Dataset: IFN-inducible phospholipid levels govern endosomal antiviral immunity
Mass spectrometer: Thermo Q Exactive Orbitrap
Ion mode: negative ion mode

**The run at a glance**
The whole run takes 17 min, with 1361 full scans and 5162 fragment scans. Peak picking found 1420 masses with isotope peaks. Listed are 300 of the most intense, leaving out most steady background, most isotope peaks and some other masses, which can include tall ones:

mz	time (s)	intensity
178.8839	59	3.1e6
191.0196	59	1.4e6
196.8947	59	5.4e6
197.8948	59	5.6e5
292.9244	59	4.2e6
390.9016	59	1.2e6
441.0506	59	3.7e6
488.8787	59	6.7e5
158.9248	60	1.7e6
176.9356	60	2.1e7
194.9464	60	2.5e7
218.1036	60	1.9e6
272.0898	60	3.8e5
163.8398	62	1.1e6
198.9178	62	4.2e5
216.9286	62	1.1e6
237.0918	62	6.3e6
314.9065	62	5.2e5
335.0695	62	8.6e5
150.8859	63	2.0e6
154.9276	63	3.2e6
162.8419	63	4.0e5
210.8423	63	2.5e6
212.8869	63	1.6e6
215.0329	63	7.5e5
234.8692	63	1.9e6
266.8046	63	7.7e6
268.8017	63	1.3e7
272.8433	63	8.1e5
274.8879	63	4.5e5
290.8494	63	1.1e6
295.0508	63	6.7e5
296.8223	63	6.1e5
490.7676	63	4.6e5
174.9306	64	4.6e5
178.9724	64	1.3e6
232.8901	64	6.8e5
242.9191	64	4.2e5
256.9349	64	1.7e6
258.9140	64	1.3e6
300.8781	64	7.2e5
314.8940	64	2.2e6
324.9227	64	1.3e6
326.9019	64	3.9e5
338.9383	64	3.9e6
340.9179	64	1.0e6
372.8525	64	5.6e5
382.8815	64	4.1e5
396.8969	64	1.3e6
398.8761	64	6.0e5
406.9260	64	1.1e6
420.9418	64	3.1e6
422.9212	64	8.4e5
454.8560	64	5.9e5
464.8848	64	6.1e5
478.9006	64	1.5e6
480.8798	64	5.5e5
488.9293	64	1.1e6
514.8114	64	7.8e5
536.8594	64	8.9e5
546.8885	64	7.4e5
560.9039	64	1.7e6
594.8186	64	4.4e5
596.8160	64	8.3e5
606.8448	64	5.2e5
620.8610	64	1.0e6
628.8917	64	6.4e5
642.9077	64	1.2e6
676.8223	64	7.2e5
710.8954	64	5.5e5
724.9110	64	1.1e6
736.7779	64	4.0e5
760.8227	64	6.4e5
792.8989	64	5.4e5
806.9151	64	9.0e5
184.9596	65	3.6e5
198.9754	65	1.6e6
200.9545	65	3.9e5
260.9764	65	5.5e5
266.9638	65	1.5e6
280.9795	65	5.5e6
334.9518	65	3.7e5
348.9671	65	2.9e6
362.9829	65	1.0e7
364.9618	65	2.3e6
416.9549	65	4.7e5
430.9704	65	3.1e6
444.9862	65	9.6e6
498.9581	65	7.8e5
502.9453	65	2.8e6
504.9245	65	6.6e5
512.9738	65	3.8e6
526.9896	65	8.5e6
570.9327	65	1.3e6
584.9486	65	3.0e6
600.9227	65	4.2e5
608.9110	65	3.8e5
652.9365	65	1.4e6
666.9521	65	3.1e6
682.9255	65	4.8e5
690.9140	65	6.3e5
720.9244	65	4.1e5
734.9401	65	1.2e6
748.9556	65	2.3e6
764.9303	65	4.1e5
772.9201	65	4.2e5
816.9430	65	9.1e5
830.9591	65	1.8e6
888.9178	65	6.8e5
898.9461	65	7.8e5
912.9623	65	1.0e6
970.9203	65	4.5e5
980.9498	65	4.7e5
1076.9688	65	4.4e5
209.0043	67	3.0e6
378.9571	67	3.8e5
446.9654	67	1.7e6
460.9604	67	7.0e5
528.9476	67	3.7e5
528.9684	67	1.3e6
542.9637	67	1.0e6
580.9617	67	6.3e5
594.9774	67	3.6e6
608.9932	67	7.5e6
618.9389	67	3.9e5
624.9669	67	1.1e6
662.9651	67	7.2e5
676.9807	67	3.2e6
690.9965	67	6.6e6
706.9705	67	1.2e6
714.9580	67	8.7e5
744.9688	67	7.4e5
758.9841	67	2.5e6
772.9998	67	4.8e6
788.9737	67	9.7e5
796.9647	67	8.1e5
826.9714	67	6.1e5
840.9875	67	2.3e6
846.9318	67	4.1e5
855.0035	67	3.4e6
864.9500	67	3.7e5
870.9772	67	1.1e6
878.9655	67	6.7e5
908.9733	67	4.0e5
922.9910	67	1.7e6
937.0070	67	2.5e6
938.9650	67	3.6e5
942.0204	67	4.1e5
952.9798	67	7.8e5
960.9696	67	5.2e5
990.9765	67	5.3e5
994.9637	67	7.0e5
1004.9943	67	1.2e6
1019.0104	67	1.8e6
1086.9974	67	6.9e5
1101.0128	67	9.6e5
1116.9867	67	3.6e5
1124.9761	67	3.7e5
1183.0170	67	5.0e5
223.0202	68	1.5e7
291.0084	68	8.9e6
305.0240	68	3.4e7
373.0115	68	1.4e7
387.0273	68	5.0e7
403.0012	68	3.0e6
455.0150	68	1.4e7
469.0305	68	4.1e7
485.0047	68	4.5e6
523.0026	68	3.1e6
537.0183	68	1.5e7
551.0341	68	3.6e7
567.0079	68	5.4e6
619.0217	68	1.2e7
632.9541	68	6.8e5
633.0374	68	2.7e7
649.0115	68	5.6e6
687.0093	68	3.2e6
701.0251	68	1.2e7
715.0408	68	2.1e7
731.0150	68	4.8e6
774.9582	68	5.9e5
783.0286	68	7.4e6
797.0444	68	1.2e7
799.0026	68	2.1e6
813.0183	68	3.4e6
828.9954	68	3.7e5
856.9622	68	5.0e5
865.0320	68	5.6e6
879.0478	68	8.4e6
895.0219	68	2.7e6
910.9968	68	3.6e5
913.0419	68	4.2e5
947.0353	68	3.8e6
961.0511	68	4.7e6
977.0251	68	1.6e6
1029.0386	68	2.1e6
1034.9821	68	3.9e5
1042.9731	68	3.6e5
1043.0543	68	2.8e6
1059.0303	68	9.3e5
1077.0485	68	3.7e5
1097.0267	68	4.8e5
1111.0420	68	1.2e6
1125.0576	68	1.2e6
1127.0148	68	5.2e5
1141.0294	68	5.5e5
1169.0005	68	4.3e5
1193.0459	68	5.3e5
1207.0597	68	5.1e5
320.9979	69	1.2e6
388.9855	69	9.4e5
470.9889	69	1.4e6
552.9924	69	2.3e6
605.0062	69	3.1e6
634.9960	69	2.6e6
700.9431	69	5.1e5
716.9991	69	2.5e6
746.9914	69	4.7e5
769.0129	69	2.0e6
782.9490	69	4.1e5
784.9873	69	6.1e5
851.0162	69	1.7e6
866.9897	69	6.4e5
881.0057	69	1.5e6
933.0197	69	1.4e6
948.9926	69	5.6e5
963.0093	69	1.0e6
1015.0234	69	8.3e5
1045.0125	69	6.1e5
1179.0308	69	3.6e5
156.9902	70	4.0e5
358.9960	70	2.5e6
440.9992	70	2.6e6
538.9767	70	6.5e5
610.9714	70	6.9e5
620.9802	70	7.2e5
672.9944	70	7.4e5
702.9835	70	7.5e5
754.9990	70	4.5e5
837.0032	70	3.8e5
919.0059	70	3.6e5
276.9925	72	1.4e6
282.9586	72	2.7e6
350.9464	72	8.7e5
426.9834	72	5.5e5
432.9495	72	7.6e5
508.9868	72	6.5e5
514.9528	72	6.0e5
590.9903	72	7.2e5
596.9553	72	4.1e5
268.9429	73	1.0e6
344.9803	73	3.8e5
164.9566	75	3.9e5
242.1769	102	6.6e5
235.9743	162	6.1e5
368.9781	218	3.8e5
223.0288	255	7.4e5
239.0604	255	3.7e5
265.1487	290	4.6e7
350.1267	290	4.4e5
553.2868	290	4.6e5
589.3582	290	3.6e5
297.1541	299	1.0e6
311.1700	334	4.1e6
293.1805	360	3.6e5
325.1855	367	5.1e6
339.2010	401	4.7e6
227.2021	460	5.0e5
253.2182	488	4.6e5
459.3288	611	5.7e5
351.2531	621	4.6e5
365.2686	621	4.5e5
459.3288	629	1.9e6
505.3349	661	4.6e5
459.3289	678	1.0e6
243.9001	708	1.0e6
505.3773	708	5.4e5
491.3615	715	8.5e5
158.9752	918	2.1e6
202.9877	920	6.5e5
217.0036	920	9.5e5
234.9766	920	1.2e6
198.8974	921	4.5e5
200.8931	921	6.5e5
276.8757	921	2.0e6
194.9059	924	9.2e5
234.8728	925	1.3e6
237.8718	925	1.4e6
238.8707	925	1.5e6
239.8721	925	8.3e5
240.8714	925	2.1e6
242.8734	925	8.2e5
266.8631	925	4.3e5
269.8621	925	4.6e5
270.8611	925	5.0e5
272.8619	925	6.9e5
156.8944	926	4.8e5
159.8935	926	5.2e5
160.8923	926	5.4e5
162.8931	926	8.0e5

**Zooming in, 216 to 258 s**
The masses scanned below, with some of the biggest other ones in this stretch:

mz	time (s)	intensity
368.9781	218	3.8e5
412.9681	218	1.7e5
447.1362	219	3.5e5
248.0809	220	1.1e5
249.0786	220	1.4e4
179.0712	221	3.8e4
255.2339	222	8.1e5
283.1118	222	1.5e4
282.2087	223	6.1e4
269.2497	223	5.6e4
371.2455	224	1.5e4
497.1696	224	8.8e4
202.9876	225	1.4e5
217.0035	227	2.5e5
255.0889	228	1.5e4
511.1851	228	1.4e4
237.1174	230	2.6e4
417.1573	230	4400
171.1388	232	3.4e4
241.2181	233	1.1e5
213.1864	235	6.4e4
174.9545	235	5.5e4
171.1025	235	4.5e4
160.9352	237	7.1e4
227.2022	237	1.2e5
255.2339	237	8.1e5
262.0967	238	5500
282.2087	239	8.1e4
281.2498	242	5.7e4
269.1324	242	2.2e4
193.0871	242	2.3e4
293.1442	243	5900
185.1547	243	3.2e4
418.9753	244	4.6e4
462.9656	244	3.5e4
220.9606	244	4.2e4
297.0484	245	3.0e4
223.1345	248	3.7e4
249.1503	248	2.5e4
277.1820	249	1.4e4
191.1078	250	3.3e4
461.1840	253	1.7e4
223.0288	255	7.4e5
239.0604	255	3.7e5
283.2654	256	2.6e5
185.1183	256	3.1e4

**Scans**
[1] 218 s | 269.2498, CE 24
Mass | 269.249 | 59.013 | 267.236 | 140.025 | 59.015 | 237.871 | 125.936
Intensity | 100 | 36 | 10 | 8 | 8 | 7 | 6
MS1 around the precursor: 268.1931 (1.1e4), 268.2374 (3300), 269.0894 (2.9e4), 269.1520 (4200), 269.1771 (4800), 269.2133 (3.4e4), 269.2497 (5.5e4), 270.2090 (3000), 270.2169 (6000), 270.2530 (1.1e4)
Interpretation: Composition C17H33O2-; not identified further. A better scan would help confirm this. Confidence 0.95. The spectrum may be mixed.
Fragment ions:
269.249 = C17H33O2- precursor
59.015 = C2H3O2-
59.013 = C2H3O2-

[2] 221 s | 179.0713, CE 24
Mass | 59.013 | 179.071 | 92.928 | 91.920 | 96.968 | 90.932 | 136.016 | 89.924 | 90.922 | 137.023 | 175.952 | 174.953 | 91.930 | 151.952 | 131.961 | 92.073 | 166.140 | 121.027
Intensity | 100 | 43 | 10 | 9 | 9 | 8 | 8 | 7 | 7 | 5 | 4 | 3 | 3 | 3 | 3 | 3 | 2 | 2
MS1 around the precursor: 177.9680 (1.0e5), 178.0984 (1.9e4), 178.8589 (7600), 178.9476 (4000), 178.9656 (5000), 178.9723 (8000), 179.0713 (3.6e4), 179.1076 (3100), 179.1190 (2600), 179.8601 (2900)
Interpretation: Tentative formulas, best first: C10H11O3-, score 0.82. If right, neutral C10H12O3, [M-H]-. Assuming C10H11O3-: fragments: 137.023 C7H5O3-, 59.013 C2H3O2-. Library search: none. The spectrum may be mixed.

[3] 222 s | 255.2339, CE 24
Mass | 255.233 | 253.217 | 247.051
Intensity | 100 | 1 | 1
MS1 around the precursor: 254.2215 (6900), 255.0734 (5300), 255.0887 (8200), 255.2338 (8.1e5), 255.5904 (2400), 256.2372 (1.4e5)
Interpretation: Composition C16H31O2-; not identified further. A better scan would help confirm this.

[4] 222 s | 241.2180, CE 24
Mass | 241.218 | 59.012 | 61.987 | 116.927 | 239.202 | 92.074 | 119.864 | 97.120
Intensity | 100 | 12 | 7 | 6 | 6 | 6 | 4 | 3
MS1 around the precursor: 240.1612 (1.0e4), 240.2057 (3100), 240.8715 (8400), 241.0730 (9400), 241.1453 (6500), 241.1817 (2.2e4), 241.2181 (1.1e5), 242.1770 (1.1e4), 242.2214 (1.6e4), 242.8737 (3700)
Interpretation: Tentative composition C15H29O2-. A better scan would help confirm this.

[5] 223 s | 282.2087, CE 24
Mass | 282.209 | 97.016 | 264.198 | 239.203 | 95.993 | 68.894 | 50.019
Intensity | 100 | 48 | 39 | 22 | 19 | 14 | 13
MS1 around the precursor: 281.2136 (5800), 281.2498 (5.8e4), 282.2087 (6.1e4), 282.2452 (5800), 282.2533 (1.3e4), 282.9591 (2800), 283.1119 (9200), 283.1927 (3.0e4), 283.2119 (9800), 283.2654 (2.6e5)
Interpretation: Tentative composition C16H28NO3-. Confidence 0.59.
Fragment ions:
282.209 = C16H28NO3- precursor
264.198 = C16H26NO2- (loss of H2O)
239.203 = C15H27O2- (loss of HNCO)

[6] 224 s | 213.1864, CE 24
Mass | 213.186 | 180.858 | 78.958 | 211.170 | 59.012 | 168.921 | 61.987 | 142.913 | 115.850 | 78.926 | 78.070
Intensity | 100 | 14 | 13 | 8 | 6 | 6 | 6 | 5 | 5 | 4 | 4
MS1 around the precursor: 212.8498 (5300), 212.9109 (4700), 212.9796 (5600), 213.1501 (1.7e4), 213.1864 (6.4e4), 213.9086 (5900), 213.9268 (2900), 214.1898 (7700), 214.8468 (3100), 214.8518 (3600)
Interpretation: Composition C13H25O2-; not identified further. A better scan would help confirm this.

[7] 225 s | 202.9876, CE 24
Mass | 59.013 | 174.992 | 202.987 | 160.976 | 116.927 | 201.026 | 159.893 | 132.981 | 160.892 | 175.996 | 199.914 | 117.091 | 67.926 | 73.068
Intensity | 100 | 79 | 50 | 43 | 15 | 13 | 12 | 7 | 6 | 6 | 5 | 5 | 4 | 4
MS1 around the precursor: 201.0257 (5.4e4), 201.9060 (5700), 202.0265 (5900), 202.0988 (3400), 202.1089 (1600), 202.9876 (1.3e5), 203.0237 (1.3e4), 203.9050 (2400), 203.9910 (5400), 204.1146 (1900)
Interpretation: Neutral losses: CO to 174.992, C2H2O to 160.976. No confident formula. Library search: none.

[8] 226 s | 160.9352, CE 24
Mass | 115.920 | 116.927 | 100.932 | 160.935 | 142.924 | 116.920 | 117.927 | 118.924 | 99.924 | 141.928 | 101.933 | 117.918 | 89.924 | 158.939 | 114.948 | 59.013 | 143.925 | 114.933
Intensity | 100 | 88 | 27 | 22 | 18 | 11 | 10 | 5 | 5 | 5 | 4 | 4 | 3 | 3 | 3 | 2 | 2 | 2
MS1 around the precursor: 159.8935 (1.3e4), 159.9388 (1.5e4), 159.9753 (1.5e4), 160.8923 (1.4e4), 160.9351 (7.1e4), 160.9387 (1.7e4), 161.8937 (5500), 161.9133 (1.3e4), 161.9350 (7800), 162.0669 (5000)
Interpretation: Likely inorganic or metal-containing ion. Confidence 0.80.

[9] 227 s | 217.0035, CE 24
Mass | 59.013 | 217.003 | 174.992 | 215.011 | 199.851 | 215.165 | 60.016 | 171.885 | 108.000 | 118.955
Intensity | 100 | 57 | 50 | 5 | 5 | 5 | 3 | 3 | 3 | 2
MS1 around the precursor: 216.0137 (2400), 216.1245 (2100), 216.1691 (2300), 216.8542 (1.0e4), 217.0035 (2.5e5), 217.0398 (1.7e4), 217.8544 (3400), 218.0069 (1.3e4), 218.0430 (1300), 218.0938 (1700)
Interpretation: Neutral losses: C2H2O to 174.992. Tentative formulas, best first: C4H11O6P2-, score 0.59. If right, neutral C4H12O6P2, [M-H]-. Assuming C4H11O6P2-: fragment formulas: 174.992 C2H9O5P2-, 59.013 C2H3O2-. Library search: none.

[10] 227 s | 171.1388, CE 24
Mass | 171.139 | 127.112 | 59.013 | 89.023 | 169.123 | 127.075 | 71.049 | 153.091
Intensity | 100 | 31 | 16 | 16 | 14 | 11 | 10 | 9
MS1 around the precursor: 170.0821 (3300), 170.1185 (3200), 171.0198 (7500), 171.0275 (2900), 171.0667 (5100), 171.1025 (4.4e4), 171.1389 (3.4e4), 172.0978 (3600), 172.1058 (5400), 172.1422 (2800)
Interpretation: Composition C10H19O2-; not identified further. A better scan would help confirm this. Confidence 0.93. The spectrum may be mixed.
Ranked candidates for C10H20O2 [M-H]-:
Capric acid, CCCCCCCCCC(=O)O 16%
4-methylnon-1-ene-2,3-diol, C=C(O)C(O)C(C)CCCCC 3%
something else 81%
Fragment ions:
171.139 = C10H19O2- precursor
127.112 = C8H15O- (loss of C2H4O)
127.075 = C7H11O2- (loss of C3H8)
71.049 = C4H7O-
59.013 = C2H3O2-

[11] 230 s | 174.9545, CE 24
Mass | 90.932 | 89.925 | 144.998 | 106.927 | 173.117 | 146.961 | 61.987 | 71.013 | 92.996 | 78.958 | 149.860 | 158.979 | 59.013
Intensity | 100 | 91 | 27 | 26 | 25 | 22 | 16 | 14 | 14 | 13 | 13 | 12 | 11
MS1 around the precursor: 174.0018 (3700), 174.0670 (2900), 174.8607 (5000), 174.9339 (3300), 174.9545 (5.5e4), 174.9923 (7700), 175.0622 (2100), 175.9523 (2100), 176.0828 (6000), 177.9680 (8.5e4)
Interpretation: Likely inorganic or metal-containing ion. Confidence 0.80.

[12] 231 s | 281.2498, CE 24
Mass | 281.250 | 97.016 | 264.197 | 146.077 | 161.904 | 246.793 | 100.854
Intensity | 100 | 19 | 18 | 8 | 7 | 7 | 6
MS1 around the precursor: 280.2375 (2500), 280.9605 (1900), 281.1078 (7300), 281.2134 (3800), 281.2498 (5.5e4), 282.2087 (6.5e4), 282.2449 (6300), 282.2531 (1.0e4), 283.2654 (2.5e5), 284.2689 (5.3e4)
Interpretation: Composition C18H33O2-; not identified further. A better scan would help confirm this.

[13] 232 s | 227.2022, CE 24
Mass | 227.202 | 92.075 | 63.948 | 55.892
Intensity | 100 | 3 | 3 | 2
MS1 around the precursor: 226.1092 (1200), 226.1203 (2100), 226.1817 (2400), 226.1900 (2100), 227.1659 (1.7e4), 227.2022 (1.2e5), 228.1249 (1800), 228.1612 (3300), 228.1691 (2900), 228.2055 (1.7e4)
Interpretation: Tentative composition C14H27O2-.

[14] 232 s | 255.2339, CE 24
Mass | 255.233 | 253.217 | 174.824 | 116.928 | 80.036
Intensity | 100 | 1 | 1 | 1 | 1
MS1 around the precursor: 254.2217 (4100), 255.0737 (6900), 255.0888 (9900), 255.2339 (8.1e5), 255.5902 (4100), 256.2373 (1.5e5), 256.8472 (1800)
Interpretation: Tentative composition C16H31O2-.

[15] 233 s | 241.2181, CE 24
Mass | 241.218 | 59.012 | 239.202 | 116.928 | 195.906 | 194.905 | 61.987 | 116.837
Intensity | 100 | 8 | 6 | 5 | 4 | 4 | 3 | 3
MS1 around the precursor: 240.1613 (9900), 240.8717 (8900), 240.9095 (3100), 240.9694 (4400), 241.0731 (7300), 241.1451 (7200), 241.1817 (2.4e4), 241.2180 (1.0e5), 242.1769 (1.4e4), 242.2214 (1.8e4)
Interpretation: Tentative composition C15H29O2-. A better scan would help confirm this.

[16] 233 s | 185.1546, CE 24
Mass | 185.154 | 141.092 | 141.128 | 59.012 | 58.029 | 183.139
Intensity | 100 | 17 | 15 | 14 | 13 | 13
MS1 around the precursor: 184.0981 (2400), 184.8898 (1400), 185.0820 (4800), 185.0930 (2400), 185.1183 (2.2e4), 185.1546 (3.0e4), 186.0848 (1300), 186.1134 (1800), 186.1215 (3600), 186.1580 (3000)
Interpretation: Ion C11H21O2-, likely [M-H]- of C11H22O2; structure open. The spectrum may be mixed.

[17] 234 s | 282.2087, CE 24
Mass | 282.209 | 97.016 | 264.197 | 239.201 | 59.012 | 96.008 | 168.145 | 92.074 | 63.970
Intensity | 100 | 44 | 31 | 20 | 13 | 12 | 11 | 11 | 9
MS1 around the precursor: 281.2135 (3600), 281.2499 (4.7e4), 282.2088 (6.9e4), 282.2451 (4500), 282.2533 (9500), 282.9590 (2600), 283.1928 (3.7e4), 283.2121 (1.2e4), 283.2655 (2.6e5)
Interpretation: Composition C16H28NO3-; not identified further. Confidence 0.98.
Fragment ions:
282.209 = C16H28NO3- precursor
264.197 = C16H26NO2- (loss of H2O)
239.201 = C15H27O2- (loss of HNCO)
96.008 = C4H2NO2-

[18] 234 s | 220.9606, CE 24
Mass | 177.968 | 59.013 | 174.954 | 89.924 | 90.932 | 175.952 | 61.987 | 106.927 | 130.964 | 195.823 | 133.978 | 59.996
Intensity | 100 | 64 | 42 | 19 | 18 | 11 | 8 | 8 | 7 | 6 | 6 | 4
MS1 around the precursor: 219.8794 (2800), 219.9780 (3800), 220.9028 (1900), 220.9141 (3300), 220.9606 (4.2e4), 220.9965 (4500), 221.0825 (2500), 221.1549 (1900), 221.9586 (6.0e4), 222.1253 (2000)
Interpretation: Likely inorganic or metal-containing ion. Confidence 0.80.

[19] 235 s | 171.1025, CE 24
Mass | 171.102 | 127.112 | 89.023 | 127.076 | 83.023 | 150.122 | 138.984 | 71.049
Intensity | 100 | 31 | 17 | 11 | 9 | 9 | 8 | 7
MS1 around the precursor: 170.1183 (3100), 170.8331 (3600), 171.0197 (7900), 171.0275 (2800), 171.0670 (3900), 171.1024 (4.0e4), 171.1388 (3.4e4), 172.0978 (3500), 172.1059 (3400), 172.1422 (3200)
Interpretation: Tentative composition C9H15O3-. A better scan would help confirm this. The spectrum may be mixed.

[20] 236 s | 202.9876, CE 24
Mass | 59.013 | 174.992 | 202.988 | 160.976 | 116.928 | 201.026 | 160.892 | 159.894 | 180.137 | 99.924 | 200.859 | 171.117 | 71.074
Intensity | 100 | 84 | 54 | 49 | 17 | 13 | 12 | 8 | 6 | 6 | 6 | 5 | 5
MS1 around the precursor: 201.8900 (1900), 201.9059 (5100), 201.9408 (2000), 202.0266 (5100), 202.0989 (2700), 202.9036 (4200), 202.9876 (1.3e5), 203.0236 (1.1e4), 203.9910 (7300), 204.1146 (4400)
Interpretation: Neutral losses: CO to 174.992, C2H2O to 160.976. No confident formula. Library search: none.

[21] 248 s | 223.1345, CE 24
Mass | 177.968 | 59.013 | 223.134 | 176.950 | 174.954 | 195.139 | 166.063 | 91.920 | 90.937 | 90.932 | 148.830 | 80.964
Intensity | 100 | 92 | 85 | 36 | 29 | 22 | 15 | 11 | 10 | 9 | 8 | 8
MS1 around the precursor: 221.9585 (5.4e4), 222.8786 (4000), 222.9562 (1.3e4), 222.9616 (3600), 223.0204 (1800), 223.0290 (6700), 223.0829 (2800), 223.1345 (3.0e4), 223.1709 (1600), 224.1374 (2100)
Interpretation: No confident formula. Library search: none. The spectrum may be mixed.

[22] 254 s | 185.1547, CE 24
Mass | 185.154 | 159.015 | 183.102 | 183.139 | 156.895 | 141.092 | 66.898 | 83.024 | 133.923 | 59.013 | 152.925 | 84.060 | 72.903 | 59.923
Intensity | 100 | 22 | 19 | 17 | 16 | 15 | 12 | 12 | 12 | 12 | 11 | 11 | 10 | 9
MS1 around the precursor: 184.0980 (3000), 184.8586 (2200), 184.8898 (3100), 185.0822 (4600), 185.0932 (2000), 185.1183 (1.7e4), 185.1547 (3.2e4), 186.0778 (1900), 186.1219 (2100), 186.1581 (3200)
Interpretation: Tentative composition C11H21O2-.

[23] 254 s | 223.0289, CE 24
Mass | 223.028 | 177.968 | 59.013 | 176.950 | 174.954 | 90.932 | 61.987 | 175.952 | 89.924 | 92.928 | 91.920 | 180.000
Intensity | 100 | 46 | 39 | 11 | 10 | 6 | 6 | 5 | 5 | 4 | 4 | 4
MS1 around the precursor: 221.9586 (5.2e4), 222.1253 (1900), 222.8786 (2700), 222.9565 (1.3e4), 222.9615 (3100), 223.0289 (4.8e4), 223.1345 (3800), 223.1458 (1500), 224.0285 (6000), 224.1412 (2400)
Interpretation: Likely inorganic or metal-containing ion. Confidence 0.80.

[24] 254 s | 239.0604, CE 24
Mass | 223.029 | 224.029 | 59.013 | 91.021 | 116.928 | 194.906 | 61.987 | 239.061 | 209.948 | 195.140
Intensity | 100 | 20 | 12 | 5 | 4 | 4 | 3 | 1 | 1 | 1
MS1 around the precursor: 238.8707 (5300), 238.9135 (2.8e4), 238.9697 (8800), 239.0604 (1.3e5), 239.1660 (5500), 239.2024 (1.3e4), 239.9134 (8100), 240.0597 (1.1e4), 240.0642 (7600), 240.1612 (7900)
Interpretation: Tentative formulas, best first: C9H11N4O2S-, score 0.72; C8H15O6S-, score 0.26. If right, neutral C9H12N4O2S, [M-H]-. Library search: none.

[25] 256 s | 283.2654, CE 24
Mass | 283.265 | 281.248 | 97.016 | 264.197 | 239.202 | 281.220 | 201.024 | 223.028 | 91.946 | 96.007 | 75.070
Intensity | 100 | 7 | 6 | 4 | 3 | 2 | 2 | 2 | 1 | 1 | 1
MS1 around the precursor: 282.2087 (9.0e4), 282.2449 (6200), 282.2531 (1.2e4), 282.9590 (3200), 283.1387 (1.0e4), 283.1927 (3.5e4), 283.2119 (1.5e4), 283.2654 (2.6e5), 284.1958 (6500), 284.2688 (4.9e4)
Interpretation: Ion C18H35O2-, likely [M-H]- of C18H36O2; structure open.

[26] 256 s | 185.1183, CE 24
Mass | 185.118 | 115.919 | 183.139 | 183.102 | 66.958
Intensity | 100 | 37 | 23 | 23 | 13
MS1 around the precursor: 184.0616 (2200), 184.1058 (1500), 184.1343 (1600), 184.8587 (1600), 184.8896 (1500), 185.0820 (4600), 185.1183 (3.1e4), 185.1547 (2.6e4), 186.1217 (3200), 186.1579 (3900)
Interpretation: Tentative composition C10H17O3-. The spectrum may be mixed.

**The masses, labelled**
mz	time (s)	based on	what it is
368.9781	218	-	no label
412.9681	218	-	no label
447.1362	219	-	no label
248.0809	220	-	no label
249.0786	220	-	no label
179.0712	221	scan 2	no label
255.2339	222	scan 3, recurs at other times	probably C16H31O2- (perhaps background, or a peak's tail)
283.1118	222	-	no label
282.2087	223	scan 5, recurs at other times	tentatively C16H28NO3- (perhaps background, or a peak's tail)
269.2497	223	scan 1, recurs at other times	probably C17H33O2- (the spectrum may be mixed) (perhaps background, or a peak's tail)
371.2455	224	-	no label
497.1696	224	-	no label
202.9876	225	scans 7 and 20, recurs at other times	no label (perhaps background, or a peak's tail)
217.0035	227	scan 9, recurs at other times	no label (perhaps background, or a peak's tail)
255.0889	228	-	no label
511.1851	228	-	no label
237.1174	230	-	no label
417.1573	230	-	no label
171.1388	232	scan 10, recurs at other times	probably C10H19O2- (the spectrum may be mixed) (perhaps background, or a peak's tail)
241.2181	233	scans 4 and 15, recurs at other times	tentatively C15H29O2- (perhaps background, or a peak's tail)
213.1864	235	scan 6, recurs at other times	probably C13H25O2- (perhaps background, or a peak's tail)
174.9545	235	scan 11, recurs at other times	probably an inorganic or metal-containing ion (perhaps background, or a peak's tail)
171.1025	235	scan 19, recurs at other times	tentatively C9H15O3- (the spectrum may be mixed) (perhaps background, or a peak's tail)
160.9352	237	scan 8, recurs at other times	probably an inorganic or metal-containing ion (perhaps background, or a peak's tail)
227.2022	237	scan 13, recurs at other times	tentatively C14H27O2- (perhaps background, or a peak's tail)
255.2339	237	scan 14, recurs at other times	tentatively C16H31O2- (perhaps background, or a peak's tail)
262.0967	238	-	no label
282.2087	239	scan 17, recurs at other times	C16H28NO3- (perhaps background, or a peak's tail)
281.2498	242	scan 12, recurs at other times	probably C18H33O2- (perhaps background, or a peak's tail)
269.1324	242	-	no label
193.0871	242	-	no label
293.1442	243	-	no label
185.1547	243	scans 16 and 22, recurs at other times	probably C11H22O2 [M-H]- (the spectrum may be mixed) (perhaps background, or a peak's tail)
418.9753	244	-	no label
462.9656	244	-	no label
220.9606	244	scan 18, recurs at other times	probably an inorganic or metal-containing ion (perhaps background, or a peak's tail)
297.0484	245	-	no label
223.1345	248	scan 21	no label
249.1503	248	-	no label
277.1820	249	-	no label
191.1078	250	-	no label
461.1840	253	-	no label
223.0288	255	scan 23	probably an inorganic or metal-containing ion
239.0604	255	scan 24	no label
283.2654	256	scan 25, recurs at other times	probably C18H36O2 [M-H]- (perhaps background, or a peak's tail)
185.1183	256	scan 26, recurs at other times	tentatively C10H17O3- (the spectrum may be mixed) (perhaps background, or a peak's tail)